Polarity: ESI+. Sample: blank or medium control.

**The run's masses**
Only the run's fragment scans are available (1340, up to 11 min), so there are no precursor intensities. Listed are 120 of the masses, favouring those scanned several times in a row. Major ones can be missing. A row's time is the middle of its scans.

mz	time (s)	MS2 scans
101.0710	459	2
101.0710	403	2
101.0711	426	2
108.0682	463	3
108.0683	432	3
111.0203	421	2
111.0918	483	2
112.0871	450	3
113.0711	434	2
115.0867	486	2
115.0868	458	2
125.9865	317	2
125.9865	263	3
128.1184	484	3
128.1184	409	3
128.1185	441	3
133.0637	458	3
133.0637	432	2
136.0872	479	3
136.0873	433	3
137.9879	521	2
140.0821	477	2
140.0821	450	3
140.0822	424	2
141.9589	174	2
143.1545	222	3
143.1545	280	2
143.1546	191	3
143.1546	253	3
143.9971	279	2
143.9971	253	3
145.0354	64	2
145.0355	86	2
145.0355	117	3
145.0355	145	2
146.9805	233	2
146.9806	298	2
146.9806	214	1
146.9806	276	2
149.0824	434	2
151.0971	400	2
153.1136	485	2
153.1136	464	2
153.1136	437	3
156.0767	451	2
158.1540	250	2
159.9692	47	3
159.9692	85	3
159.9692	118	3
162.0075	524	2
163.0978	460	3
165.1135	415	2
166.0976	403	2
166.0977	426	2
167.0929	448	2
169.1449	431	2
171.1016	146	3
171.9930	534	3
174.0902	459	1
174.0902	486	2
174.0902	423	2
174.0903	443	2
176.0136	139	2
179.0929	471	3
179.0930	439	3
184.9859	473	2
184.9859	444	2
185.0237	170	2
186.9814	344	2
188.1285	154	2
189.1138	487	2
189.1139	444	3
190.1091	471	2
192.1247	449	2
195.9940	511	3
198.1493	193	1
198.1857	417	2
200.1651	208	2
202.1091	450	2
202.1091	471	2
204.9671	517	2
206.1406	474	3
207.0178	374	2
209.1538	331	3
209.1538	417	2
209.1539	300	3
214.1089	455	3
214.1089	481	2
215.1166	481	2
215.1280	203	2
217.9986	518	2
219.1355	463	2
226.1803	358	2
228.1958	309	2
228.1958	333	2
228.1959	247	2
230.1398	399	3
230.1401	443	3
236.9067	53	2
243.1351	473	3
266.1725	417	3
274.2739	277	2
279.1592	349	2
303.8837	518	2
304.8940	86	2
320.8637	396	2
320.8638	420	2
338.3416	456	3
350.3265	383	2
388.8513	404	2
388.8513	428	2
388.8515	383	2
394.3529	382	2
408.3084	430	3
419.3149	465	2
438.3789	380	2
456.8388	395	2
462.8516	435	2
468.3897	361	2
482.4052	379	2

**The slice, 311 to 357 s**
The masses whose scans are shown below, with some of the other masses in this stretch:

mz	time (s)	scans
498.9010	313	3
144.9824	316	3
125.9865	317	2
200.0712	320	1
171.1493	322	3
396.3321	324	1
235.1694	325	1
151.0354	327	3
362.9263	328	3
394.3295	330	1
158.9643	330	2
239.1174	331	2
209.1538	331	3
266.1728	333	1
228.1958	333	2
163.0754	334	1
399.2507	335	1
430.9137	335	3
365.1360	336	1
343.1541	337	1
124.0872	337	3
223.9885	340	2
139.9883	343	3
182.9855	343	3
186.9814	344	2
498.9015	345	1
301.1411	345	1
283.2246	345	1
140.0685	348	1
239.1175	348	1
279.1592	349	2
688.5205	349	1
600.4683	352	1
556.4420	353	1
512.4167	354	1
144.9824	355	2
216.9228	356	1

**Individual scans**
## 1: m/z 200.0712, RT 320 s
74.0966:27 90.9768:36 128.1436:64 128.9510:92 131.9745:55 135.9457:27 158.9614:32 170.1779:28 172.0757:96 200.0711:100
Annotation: Precursor loses CO to 172.0757.

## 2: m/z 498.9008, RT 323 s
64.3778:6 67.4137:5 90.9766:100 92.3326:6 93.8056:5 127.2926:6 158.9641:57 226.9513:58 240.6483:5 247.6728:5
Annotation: Reads as salt cluster ion.

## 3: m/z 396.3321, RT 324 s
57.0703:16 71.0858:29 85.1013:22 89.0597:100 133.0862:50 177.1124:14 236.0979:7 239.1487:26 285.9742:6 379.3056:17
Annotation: Tentatively 2-[2-[2-[2-(2-decoxyethoxy)ethoxy]ethoxy]ethoxy]ethanol, CCCCCCCCCCOCCOCCOCCOCCOCCO or a related isomer (C20H42O6, [M+NH4]+).
Peak formulas, by exact mass:
- 57.0703 C4H9+
- 71.0858 C5H11+
- 85.1013 C6H13+
- 89.0597 C4H9O2+
- 133.0862 C6H13O3+
- 177.1124 C8H17O4+
- 239.1487 C10H23O6+
- 379.3056 C20H43O6+

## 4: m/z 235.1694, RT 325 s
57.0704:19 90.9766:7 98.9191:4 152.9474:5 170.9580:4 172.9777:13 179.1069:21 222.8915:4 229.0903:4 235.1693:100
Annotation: [M+H]+ of C15H22O2, probably 3,5-Ditert-butyl-4-hydroxybenzaldehyde, CC(C)(C)c1cc(C=O)cc(C(C)(C)C)c1O.

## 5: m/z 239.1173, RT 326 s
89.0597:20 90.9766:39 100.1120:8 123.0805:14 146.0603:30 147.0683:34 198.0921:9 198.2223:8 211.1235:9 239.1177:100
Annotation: Tentative composition C15H15N2O+. This scan alone may not settle the call.

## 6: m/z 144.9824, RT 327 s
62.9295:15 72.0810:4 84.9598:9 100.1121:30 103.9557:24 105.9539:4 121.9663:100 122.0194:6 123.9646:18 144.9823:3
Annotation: Reads as inorganic or metal-containing ion.

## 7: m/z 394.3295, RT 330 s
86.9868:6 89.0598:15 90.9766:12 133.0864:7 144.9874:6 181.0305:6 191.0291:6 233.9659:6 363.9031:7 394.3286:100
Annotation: Composition C22H45NNaO3+; not identified further. Another ion of the same compound would help confirm this.

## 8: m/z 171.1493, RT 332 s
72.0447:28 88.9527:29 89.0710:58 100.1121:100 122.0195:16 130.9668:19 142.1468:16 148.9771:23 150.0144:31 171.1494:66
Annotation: C9H19N2O+; most likely C9H18N2O as [M+H]+. No structure assigned.
Peak formulas, by exact mass:
- 72.0447 C3H6NO+
- 89.0710 C3H9N2O+
- 100.1121 C6H14N+
- 171.1494 C9H19N2O+ (precursor)

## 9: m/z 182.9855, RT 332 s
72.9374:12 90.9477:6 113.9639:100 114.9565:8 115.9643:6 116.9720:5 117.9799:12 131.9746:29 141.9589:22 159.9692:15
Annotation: Reads as inorganic or metal-containing ion.

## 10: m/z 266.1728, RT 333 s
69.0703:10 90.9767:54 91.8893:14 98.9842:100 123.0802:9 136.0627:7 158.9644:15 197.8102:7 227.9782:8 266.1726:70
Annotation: By mass alone: 69.0703 C5H9+.

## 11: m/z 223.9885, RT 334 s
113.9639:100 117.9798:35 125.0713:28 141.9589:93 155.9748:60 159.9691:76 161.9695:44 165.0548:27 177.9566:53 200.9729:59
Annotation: Reads as inorganic or metal-containing ion.

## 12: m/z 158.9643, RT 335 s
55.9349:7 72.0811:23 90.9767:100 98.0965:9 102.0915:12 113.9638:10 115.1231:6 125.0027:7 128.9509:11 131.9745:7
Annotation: Reads as salt cluster ion. This scan alone may not settle the call.

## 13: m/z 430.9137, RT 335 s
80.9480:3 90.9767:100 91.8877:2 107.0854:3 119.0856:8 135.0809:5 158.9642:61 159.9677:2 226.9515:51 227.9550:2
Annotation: Reads as salt cluster ion.

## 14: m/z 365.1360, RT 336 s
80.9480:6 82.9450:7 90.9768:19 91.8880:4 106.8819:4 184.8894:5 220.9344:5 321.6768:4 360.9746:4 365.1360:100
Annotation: Tentative composition C20H22NaO5+. This scan alone may not settle the call.

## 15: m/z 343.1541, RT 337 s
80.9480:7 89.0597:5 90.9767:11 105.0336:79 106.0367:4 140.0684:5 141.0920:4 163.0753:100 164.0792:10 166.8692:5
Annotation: Tentatively Di(propylene glycol) dibenzoate, CC(COCC(C)OC(=O)c1ccccc1)OC(=O)c1ccccc1 (C20H22O5, [M+H]+). Class: Benzene and substituted derivatives.
Peak formulas, by exact mass:
- 105.0336 C7H5O+
- 163.0753 C10H11O2+
Structure candidates for C20H22O5 [M+H]+, most likely first:
- Di(propylene glycol) dibenzoate, CC(COCC(C)OC(=O)c1ccccc1)OC(=O)c1ccccc1, p=0.60
- 2-(2-benzoyloxypropoxy)propyl benzoate, CC(COC(=O)c1ccccc1)OCC(C)OC(=O)c1ccccc1, p=0.11
- 3-(3-benzoyloxypropoxy)propyl benzoate, O=C(OCCCOCCCOC(=O)c1ccccc1)c1ccccc1, p=0.10
- 2-(1-benzoyloxypropan-2-yloxy)propyl benzoate, CC(COC(=O)c1ccccc1)OC(C)COC(=O)c1ccccc1, p=0.09
- not listed, p=0.10

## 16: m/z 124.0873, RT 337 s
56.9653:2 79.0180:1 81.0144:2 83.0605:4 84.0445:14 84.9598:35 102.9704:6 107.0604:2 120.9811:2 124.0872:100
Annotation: Tentative composition C6H10N3+. This spectrum alone may not be enough to confirm it.

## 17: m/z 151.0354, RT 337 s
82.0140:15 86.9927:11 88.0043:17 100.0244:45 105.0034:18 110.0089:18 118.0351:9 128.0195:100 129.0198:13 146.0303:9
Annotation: Reads as magnesium adduct ion (MgC5H7N2O2+).

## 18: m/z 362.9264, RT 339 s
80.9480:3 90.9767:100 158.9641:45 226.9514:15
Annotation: Reads as salt cluster ion.

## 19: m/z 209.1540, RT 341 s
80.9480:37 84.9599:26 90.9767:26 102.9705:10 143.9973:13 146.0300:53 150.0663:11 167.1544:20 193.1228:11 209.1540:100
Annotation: Tentative composition C13H21O2+. This scan alone may not settle the call. Some main peaks are unassigned, so the spectrum may be mixed.

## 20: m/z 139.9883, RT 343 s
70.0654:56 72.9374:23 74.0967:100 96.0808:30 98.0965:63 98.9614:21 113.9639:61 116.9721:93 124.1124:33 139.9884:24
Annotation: Reads as inorganic or metal-containing ion. This scan alone may not settle the call.

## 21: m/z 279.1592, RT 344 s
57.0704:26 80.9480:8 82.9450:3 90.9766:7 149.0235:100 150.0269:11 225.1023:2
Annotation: Tentative formulas, best first: C16H23O4+, score 0.63. If right, neutral C16H22O4, [M+H]+. If C16H23O4+: peaks explained: 149.0235 C8H5O3+, 57.0704 C4H9+. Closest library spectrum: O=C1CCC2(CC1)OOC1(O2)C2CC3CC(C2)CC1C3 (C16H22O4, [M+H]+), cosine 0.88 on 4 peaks; too weak to name it.

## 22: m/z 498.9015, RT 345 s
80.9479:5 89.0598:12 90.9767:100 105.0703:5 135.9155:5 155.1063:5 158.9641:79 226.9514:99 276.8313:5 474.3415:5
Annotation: Reads as salt cluster ion.

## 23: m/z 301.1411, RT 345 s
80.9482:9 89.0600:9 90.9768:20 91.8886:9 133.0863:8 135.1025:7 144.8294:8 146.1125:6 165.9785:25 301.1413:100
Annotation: Tentative composition C16H22NaO4+. This scan alone may not settle the call.

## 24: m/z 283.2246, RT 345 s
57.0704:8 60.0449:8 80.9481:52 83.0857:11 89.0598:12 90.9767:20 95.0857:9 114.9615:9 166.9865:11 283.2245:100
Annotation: Reads as inorganic or metal-containing ion. This scan alone may not settle the call.

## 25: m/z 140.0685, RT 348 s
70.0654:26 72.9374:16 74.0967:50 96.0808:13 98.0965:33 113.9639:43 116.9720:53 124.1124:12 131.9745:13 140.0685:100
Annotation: By mass alone: 70.0654 C4H8N+.

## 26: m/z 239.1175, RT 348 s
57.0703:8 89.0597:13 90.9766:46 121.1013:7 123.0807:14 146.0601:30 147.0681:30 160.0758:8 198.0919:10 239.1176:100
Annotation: C15H15N2O+; most likely C15H14N2O as [M+H]+. No structure assigned. This scan alone may not settle the call.
Peak formulas, by exact mass:
- 57.0703 C4H9+
- 123.0807 C8H11O+
- 146.0601 C9H8NO+
- 147.0681 C9H9NO+•
- 160.0758 C10H10NO+
- 198.0919 C13H12NO+
- 239.1176 C15H15N2O+ (precursor)

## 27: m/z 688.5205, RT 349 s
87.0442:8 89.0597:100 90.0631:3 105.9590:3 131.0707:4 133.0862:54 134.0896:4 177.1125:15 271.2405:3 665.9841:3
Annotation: C34H74NO12+; most likely C34H70O12 as [M+NH4]+. No structure assigned. Class: Organooxygen compounds.
Peak formulas, by exact mass:
- 87.0442 C4H7O2+
- 89.0597 C4H9O2+
- 131.0707 C6H11O3+
- 133.0862 C6H13O3+
- 177.1125 C8H17O4+
Structure candidates for C34H70O12 [M+NH4]+, most likely first:
- CCCCCCCCCCCCOCCOCCOCCOCCOCCOCCOCCOCCOCCOCCOCCO, p=0.36
- CCCCCCCCCCC(C)OCCOCCOCCOCCOCCOCCOCCOCCOCCOCCOCCO (in silico), p=0.04
- not listed, p=0.60

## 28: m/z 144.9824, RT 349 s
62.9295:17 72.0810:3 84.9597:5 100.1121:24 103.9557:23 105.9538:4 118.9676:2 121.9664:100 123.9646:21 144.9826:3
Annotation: Reads as inorganic or metal-containing ion.

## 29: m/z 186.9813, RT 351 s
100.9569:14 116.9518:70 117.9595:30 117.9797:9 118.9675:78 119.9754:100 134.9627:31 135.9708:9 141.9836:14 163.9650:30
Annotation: Reads as inorganic or metal-containing ion.

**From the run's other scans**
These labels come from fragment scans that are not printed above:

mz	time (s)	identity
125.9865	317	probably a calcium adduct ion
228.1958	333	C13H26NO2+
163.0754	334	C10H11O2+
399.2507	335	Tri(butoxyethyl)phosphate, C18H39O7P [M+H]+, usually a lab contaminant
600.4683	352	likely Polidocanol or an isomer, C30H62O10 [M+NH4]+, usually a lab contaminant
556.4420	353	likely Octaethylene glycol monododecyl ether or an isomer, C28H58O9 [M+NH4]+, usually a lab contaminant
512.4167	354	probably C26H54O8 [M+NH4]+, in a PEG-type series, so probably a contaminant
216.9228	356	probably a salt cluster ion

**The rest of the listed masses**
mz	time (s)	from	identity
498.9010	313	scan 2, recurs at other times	probably a salt cluster ion (perhaps background, or a peak's tail)
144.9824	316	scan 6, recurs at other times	probably an inorganic or metal-containing ion (perhaps background, or a peak's tail)
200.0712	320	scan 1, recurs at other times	unknown (perhaps background, or a peak's tail)
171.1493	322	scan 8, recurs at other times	probably C9H18N2O [M+H]+ (perhaps background, or a peak's tail)
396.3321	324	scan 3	tentatively 2-[2-[2-[2-(2-decoxyethoxy)ethoxy]ethoxy]ethoxy]ethanol or an isomer, C20H42O6 [M+NH4]+, usually a lab contaminant
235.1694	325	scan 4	likely 3,5-Ditert-butyl-4-hydroxybenzaldehyde, C15H22O2 [M+H]+, usually a lab contaminant
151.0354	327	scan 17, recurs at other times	probably a magnesium adduct ion (perhaps background, or a peak's tail)
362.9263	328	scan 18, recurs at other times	probably a salt cluster ion (perhaps background, or a peak's tail)
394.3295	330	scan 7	probably C22H45NNaO3+
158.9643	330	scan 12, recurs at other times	probably a salt cluster ion (perhaps background, or a peak's tail)
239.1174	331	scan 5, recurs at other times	tentatively C15H15N2O+ (perhaps background, or a peak's tail)
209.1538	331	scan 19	tentatively C13H21O2+ (the spectrum may be mixed)
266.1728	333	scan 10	unknown
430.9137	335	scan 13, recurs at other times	probably a salt cluster ion (perhaps background, or a peak's tail)
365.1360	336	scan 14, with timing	probably [M+Na]+ of the molecule that gives 343.1541 (tentatively Di(propylene glycol) dibenzoate), usually a lab contaminant
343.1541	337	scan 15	tentatively Di(propylene glycol) dibenzoate, C20H22O5 [M+H]+, usually a lab contaminant
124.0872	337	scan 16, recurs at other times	tentatively C6H10N3+ (perhaps background, or a peak's tail)
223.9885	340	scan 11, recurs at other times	probably an inorganic or metal-containing ion (perhaps background, or a peak's tail)
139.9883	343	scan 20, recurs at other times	probably an inorganic or metal-containing ion (perhaps background, or a peak's tail)
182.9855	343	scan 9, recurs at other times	probably an inorganic or metal-containing ion (perhaps background, or a peak's tail)
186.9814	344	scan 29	probably an inorganic or metal-containing ion
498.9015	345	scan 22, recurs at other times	probably a salt cluster ion (perhaps background, or a peak's tail)
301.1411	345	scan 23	tentatively C16H22NaO4+
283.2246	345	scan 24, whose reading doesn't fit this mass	unknown
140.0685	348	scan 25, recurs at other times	unknown (perhaps background, or a peak's tail)
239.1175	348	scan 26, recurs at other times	probably C15H14N2O [M+H]+ (perhaps background, or a peak's tail)
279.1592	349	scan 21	unknown
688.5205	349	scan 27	probably C34H70O12 [M+NH4]+
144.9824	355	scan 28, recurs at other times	probably an inorganic or metal-containing ion (perhaps background, or a peak's tail)

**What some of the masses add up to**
- At 337 s, 2 masses probably come from one molecule, tentatively Di(propylene glycol) dibenzoate (C20H22O5), usually a lab contaminant: 343.1541 [M+H]+ and 365.1360 [M+Na]+.